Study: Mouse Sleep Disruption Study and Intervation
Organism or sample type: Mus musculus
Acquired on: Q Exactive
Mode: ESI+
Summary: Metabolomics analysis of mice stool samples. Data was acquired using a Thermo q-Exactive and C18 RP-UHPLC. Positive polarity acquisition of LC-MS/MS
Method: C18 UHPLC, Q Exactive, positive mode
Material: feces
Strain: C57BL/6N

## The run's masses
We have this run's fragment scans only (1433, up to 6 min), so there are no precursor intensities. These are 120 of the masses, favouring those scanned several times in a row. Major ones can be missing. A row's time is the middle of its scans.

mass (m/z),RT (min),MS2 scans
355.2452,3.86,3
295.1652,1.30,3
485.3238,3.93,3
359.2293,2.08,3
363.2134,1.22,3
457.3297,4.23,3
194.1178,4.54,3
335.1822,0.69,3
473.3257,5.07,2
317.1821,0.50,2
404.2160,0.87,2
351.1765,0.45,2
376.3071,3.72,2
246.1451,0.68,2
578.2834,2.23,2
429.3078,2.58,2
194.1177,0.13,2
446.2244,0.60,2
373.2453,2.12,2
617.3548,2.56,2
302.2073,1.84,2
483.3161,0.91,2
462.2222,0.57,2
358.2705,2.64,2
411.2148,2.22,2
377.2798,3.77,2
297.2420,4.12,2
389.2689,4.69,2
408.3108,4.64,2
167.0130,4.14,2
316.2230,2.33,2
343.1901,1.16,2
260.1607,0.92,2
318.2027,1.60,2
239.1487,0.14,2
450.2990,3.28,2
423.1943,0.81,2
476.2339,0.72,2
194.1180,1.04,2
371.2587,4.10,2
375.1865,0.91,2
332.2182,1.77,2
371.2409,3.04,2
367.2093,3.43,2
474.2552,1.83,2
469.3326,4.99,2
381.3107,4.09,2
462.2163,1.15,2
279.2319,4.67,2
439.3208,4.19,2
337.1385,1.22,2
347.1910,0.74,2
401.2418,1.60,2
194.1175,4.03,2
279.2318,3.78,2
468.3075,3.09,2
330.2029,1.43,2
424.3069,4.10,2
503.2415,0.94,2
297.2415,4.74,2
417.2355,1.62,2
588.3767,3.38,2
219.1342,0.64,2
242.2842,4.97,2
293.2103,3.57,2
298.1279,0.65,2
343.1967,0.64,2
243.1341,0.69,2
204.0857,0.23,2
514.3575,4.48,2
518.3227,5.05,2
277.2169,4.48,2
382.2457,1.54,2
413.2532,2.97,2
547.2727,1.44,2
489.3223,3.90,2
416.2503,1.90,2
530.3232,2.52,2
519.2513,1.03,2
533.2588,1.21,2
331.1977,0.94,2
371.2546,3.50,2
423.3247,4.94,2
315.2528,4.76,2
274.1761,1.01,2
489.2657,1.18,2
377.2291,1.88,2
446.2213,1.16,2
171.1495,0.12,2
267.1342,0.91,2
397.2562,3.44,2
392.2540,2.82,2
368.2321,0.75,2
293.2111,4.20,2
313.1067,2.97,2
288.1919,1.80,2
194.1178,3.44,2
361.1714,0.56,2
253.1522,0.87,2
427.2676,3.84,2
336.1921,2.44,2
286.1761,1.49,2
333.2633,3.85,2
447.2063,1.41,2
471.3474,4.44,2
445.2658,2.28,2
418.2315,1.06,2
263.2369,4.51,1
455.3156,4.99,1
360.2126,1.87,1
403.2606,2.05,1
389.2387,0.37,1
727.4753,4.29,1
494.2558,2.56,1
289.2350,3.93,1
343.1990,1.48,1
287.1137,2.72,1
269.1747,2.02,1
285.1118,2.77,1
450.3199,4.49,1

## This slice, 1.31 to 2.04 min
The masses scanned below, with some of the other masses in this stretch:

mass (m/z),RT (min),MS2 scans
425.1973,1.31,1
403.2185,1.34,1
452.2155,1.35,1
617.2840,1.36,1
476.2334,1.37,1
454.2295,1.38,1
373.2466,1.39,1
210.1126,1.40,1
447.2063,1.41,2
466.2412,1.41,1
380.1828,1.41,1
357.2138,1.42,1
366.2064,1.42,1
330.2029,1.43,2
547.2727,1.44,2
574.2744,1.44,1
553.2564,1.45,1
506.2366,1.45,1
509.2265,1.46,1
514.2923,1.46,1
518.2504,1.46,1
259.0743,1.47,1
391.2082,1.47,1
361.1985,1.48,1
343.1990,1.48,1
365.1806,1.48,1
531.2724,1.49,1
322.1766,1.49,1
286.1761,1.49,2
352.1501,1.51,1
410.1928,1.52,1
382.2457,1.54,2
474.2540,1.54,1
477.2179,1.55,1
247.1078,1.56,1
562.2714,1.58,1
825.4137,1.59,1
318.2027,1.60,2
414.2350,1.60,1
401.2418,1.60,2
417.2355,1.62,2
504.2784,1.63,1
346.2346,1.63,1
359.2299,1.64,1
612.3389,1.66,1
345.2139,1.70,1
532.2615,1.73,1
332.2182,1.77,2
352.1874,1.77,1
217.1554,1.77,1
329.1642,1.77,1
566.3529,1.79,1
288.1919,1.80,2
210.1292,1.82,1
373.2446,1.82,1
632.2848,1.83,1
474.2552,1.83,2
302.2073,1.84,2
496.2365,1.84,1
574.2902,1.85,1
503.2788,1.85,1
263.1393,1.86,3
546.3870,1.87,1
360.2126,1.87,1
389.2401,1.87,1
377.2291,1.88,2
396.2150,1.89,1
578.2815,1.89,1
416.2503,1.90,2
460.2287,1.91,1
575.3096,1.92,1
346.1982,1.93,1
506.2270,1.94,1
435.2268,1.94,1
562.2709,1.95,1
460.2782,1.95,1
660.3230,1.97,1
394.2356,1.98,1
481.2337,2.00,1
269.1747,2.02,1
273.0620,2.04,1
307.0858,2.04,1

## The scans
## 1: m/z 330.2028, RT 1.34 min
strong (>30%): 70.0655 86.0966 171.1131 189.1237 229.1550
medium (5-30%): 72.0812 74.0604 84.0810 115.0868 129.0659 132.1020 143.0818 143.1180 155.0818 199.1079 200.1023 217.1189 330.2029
C15H28N3O5+; most likely C15H27N3O5 as [M+H]+. No structure assigned. Confidence 0.99.
Structure candidates for C15H27N3O5 [M+H]+, most likely first:
Thr-Pro-Ile, CCC(C)C(NC(=O)C1CCCN1C(=O)C(N)C(C)O)C(=O)O 14%
Thr-Pro-Leu, CC(C)CC(NC(=O)C1CCCN1C(=O)C(N)C(C)O)C(=O)O 4%
none of these 82%

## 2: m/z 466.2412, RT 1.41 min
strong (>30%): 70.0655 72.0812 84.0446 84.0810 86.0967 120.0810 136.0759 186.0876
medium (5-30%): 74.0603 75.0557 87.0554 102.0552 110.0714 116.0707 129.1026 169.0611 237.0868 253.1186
Low-mass fragments fit 86.0967 C5H12N+, 84.0810 C5H10N+, 84.0446 C4H6NO+, 72.0812 C4H10N+, 70.0655 C4H8N+.

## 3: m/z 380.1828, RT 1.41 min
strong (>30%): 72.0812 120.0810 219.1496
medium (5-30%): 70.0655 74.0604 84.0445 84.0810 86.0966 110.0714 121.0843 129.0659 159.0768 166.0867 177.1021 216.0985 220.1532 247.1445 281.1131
[M+H]+ of C18H25N3O6; a weak lead is Val-Phe-Asp, CC(C)C(N)C(=O)NC(Cc1ccccc1)C(=O)NC(CC(=O)O)C(=O)O or something close to it. Confidence 0.70. Class: Polypeptides.

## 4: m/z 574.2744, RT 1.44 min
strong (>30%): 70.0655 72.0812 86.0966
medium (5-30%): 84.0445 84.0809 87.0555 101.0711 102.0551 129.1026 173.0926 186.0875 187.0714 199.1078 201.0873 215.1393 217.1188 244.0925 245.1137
C24H40N5O11+; most likely C24H39N5O11 as [M+H]+. No structure assigned. This scan alone may not settle the call. Confidence 0.74.

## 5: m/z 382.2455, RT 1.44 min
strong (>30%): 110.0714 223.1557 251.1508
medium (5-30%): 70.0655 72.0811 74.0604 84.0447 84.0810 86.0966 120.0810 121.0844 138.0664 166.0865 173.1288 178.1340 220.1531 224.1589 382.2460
[M+H]+ of C18H31N5O4; a weak lead is CCC(C)C(NC(=O)C(Cc1cnc[nH]1)NC(=O)C(N)CC(C)C)C(=O)O or something close to it. Confidence 0.52.

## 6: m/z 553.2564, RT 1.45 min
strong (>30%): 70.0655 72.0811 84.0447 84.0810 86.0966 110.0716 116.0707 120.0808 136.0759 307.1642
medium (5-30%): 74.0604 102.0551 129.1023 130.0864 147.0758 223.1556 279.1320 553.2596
Low-mass fragments fit 86.0966 C5H12N+, 84.0810 C5H10N+, 84.0447 C4H6NO+, 72.0811 C4H10N+, 70.0655 C4H8N+.

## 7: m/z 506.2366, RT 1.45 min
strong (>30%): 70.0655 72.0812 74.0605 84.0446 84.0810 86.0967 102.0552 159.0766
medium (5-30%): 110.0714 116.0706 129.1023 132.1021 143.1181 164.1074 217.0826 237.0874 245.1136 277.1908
Low-mass fragments fit 86.0967 C5H12N+, 84.0810 C5H10N+, 84.0446 C4H6NO+, 72.0812 C4H10N+, 70.0655 C4H8N+.

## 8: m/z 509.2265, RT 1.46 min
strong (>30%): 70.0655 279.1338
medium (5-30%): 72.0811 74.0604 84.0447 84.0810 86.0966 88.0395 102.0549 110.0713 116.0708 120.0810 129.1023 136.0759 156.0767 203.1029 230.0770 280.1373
Low-mass fragments fit 86.0966 C5H12N+, 84.0810 C5H10N+, 84.0447 C4H6NO+, 72.0811 C4H10N+, 70.0655 C4H8N+.

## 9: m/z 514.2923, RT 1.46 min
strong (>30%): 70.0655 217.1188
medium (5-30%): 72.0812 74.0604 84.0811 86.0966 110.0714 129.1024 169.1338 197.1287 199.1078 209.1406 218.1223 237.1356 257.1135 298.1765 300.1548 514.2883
Low-mass fragments fit 86.0966 C5H12N+, 84.0811 C5H10N+, 74.0604 C3H8NO+, 72.0812 C4H10N+, 70.0655 C4H8N+.

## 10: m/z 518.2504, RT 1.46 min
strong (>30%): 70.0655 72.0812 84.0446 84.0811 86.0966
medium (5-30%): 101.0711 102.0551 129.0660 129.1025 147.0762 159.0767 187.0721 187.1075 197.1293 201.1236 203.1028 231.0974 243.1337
Low-mass fragments fit 86.0966 C5H12N+, 84.0811 C5H10N+, 84.0446 C4H6NO+, 72.0812 C4H10N+, 70.0655 C4H8N+.

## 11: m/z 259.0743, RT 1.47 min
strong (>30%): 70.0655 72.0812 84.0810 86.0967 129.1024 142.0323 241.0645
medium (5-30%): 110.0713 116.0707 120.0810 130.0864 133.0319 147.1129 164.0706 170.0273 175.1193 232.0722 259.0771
Best ion formula, uncertain: C10H15N2O4S+. This scan alone may not settle the call. Confidence 0.88.

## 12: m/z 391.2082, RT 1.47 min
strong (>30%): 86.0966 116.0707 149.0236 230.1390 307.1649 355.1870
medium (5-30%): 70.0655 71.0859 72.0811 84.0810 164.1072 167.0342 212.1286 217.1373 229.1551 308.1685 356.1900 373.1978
C17H31N2O8+; most likely C17H30N2O8 as [M+H]+. No structure assigned. This scan alone may not settle the call. Confidence 0.91.
Structure candidates for C17H30N2O8 [M+H]+, most likely first:
CC(C)CC(NCC(=O)C(O)C(O)C(O)CO)C(=O)N1CCCC1C(=O)O (in silico) 13%
none of these 87%

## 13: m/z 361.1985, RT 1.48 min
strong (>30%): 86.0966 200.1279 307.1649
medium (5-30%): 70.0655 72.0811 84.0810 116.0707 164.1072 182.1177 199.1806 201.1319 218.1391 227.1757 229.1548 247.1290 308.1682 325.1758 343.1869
C16H29N2O7+; most likely C16H28N2O7 as [M+H]+. No structure assigned. Confidence 0.90. Class: Carboxylic acids and derivatives.

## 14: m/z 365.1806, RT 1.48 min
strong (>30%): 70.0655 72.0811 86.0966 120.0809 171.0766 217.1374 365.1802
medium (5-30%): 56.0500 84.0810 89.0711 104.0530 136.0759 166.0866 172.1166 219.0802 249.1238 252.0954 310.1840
Low-mass fragments fit 171.0766 C7H11N2O3+, 86.0966 C5H12N+, 84.0810 C5H10N+, 72.0811 C4H10N+, 70.0655 C4H8N+.

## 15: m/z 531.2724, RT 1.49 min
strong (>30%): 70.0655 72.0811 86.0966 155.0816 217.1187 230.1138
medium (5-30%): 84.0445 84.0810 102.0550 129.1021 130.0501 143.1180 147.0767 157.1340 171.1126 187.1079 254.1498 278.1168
Low-mass fragments fit 147.0767 C5H11N2O3+, 86.0966 C5H12N+, 84.0810 C5H10N+, 72.0811 C4H10N+, 70.0655 C4H8N+.

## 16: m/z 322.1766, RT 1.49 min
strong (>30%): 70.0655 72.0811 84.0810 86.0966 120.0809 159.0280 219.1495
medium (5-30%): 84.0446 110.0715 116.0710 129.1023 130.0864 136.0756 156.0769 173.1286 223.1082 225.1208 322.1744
Best ion formula, uncertain: C16H24N3O4+. Confidence 0.72.
Structure candidates for C16H23N3O4 [M+H]+, most likely first:
Phe-Val-Gly, CC(C)C(NC(=O)C(N)Cc1ccccc1)C(=O)NCC(=O)O 15%
none of these 85%

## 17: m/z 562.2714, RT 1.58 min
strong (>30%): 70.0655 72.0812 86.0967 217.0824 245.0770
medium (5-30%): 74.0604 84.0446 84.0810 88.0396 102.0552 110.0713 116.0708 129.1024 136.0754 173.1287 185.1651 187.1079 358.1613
C23H40N5O11+; most likely C23H39N5O11 as [M+H]+. No structure assigned. Confidence 0.99.

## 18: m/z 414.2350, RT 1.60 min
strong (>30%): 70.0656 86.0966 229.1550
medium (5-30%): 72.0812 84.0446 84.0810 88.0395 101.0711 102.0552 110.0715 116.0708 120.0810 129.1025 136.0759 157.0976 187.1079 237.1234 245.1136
C18H32N5O6+; most likely C18H31N5O6 as [M+H]+. No structure assigned. Confidence 0.94.

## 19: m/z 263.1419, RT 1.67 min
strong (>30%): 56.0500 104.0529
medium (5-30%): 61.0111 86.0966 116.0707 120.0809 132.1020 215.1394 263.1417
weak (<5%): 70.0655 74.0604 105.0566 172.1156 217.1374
The ion is C11H23N2O3S+. Confidence 1.00.

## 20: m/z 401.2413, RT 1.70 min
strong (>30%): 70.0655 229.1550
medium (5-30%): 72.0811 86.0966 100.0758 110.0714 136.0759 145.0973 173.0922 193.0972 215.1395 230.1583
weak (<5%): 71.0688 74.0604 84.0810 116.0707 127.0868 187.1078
C18H33N4O6+; most likely C18H32N4O6 as [M+H]+. No structure assigned. Confidence 0.96.

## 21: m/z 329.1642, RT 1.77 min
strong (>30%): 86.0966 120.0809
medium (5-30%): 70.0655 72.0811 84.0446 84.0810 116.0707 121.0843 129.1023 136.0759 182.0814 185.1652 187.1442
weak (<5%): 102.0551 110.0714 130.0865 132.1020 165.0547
Formula candidates: C14H25N4O3S+, score 0.21. Low-mass fragments fit 116.0707 C5H10NO2+, 86.0966 C5H12N+, 84.0810 C5H10N+, 72.0811 C4H10N+, 70.0655 C4H8N+.

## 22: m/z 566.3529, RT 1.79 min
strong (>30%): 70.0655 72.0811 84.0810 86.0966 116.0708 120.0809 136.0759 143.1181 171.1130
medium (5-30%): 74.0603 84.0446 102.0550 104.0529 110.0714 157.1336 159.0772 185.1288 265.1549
Low-mass fragments fit 116.0708 C5H10NO2+, 86.0966 C5H12N+, 84.0810 C5H10N+, 72.0811 C4H10N+, 70.0655 C4H8N+.

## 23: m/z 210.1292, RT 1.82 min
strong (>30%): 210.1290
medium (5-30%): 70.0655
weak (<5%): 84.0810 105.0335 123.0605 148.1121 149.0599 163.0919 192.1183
C12H17FNO+; most likely C12H16FNO as [M+H]+. No structure assigned. Confidence 0.92.
Structure candidates for C12H16FNO [M+H]+, most likely first:
[(3S,4R)-4-(4-fluorophenyl)piperidin-3-yl]methanol, OCC1CNCCC1c1ccc(F)cc1 18%
none of these 82%

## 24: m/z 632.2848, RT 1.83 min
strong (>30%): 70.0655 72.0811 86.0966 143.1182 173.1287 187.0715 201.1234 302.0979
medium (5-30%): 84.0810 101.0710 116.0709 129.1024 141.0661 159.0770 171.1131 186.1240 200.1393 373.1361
Low-mass fragments fit 116.0709 C5H10NO2+, 86.0966 C5H12N+, 84.0810 C5H10N+, 72.0811 C4H10N+, 70.0655 C4H8N+.

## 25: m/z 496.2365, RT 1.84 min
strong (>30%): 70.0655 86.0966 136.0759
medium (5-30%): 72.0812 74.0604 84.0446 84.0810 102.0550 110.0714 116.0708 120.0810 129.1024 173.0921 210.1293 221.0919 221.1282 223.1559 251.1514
C20H35N5NaO8+; most likely C20H35N5O8 as [M+Na]+. No structure assigned. Another ion of the same compound would help confirm this. Confidence 0.79.

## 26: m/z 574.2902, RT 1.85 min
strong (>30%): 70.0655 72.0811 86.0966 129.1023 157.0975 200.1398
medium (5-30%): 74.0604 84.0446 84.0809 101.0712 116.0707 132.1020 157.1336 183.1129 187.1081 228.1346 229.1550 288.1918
Low-mass fragments fit 116.0707 C5H10NO2+, 86.0966 C5H12N+, 84.0446 C4H6NO+, 72.0811 C4H10N+, 70.0655 C4H8N+.

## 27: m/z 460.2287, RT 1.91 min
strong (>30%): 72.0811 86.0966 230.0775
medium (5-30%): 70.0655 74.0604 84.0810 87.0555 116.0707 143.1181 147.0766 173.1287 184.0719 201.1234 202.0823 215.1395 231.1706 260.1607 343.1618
Low-mass fragments fit 147.0766 C5H11N2O3+, 86.0966 C5H12N+, 74.0604 C3H8NO+, 72.0811 C4H10N+, 70.0655 C4H8N+.

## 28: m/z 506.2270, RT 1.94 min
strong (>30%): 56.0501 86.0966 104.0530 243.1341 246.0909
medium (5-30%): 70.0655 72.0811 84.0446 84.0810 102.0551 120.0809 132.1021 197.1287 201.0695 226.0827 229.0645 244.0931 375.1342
C20H36N5O8S+; most likely C20H35N5O8S as [M+H]+. No structure assigned. Confidence 0.96.
Structure candidates for C20H35N5O8S [M+H]+, most likely first:
CCC(C)C(NC(=O)C(CCC(=O)O)NC(=O)C(CC(N)=O)NC(=O)C(N)CCSC)C(=O)O (in silico) 9%
CSCCC(N)C(=O)NC(CC(N)=O)C(=O)NC(CCC(=O)O)C(=O)NC(CC(C)C)C(=O)O (in silico) 6%
none of these 85%

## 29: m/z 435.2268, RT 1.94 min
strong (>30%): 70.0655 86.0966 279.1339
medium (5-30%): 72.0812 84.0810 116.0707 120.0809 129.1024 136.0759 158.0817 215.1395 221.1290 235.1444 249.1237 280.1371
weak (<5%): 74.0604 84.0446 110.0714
C21H31N4O6+; most likely C21H30N4O6 as [M+H]+. No structure assigned. Confidence 0.95.

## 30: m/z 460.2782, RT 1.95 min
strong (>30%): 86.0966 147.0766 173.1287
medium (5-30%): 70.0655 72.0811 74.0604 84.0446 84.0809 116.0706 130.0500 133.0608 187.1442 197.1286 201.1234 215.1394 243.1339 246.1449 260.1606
C20H38N5O7+; most likely C20H37N5O7 as [M+H]+. No structure assigned. Confidence 0.98.

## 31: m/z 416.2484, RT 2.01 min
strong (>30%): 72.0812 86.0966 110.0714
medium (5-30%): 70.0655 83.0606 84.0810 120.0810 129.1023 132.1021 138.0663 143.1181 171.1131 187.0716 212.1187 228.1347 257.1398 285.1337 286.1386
C18H34N5O6+; most likely C18H33N5O6 as [M+H]+. No structure assigned. This scan alone may not settle the call. Confidence 0.78.

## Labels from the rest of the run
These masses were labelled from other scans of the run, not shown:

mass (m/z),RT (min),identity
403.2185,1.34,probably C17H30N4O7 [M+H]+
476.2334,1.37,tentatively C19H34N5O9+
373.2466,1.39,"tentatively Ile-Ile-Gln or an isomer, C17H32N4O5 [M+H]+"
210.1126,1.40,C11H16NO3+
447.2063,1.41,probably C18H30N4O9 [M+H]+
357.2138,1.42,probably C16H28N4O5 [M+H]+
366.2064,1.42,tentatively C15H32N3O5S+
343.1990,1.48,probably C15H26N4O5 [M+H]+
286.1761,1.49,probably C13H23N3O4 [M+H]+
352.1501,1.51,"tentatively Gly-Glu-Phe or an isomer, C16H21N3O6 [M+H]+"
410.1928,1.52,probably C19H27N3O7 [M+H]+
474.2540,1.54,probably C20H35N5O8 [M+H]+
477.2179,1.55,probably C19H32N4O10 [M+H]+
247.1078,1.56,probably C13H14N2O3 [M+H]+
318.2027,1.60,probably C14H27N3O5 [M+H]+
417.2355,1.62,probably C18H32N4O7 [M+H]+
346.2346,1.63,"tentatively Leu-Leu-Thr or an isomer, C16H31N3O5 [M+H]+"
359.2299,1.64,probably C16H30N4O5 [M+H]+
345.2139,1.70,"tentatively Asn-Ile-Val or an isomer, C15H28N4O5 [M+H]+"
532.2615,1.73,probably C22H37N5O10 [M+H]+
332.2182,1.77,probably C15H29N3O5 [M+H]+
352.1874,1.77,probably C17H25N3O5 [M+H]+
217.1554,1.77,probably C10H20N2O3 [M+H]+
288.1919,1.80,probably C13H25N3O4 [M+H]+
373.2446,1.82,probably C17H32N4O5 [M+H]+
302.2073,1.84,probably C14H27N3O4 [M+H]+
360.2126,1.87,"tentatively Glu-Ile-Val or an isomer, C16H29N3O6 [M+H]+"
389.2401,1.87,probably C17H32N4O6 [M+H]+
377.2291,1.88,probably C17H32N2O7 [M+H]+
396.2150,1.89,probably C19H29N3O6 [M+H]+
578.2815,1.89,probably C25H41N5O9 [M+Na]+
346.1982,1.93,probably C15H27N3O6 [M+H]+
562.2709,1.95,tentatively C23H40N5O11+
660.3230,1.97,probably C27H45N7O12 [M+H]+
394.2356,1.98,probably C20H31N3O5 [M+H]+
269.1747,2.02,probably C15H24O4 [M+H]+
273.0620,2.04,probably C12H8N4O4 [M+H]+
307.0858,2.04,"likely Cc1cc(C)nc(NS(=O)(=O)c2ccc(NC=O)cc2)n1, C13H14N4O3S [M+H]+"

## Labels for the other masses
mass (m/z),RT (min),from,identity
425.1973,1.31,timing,probably [M+Na]+ of the molecule that gives 403.2185 (C17H30N4O7)
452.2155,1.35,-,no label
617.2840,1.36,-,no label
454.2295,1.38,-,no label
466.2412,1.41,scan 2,no label
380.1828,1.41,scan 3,"tentatively Val-Phe-Asp or an isomer, C18H25N3O6 [M+H]+"
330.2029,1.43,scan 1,probably C15H27N3O5 [M+H]+
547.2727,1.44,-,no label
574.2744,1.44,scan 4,probably C24H39N5O11 [M+H]+
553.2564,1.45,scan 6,no label
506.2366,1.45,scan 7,no label
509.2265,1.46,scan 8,no label
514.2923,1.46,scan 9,no label
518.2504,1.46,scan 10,no label
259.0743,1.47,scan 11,tentatively C10H15N2O4S+
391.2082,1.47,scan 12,probably C17H30N2O8 [M+H]+
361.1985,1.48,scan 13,probably C16H28N2O7 [M+H]+
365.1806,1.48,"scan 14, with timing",probably [M+Na]+ of the molecule that gives 343.1990 (C15H26N4O5)
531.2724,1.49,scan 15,no label
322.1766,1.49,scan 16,tentatively C16H24N3O4+
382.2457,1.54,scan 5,"tentatively CCC(C)C(NC(=O)C(Cc1cnc[nH]1)NC(=O)C(N)CC(C)C)C(=O)O or an isomer, C18H31N5O4 [M+H]+"
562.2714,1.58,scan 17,probably C23H39N5O11 [M+H]+
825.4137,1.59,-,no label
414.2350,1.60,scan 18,probably C18H31N5O6 [M+H]+
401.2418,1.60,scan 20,probably C18H32N4O6 [M+H]+
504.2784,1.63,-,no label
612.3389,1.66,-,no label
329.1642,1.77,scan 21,no label
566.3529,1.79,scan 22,no label
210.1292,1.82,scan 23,probably C12H16FNO [M+H]+
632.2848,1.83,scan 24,no label
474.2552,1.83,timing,probably [M+H]+ of the molecule that gives 496.2365 (C20H35N5O8)
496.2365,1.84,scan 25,probably C20H35N5O8 [M+Na]+
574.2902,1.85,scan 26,no label
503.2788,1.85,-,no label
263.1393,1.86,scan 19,C11H23N2O3S+
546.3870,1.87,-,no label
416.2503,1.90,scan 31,probably C18H33N5O6 [M+H]+
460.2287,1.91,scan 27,no label
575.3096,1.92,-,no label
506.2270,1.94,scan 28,probably C20H35N5O8S [M+H]+
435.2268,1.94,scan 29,probably C21H30N4O6 [M+H]+
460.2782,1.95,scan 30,probably C20H37N5O7 [M+H]+
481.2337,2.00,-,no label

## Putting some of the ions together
- At 1.34 min, 2 masses probably come from one molecule, C17H30N4O7: 403.2185 [M+H]+ and 425.1973 [M+Na]+.
- At 1.48 min, 2 masses probably come from one molecule, C15H26N4O5: 343.1990 [M+H]+ and 365.1806 [M+Na]+.
- At 1.84 min, 2 masses probably come from one molecule, C20H35N5O8: 496.2365 [M+Na]+ and 474.2552 [M+H]+.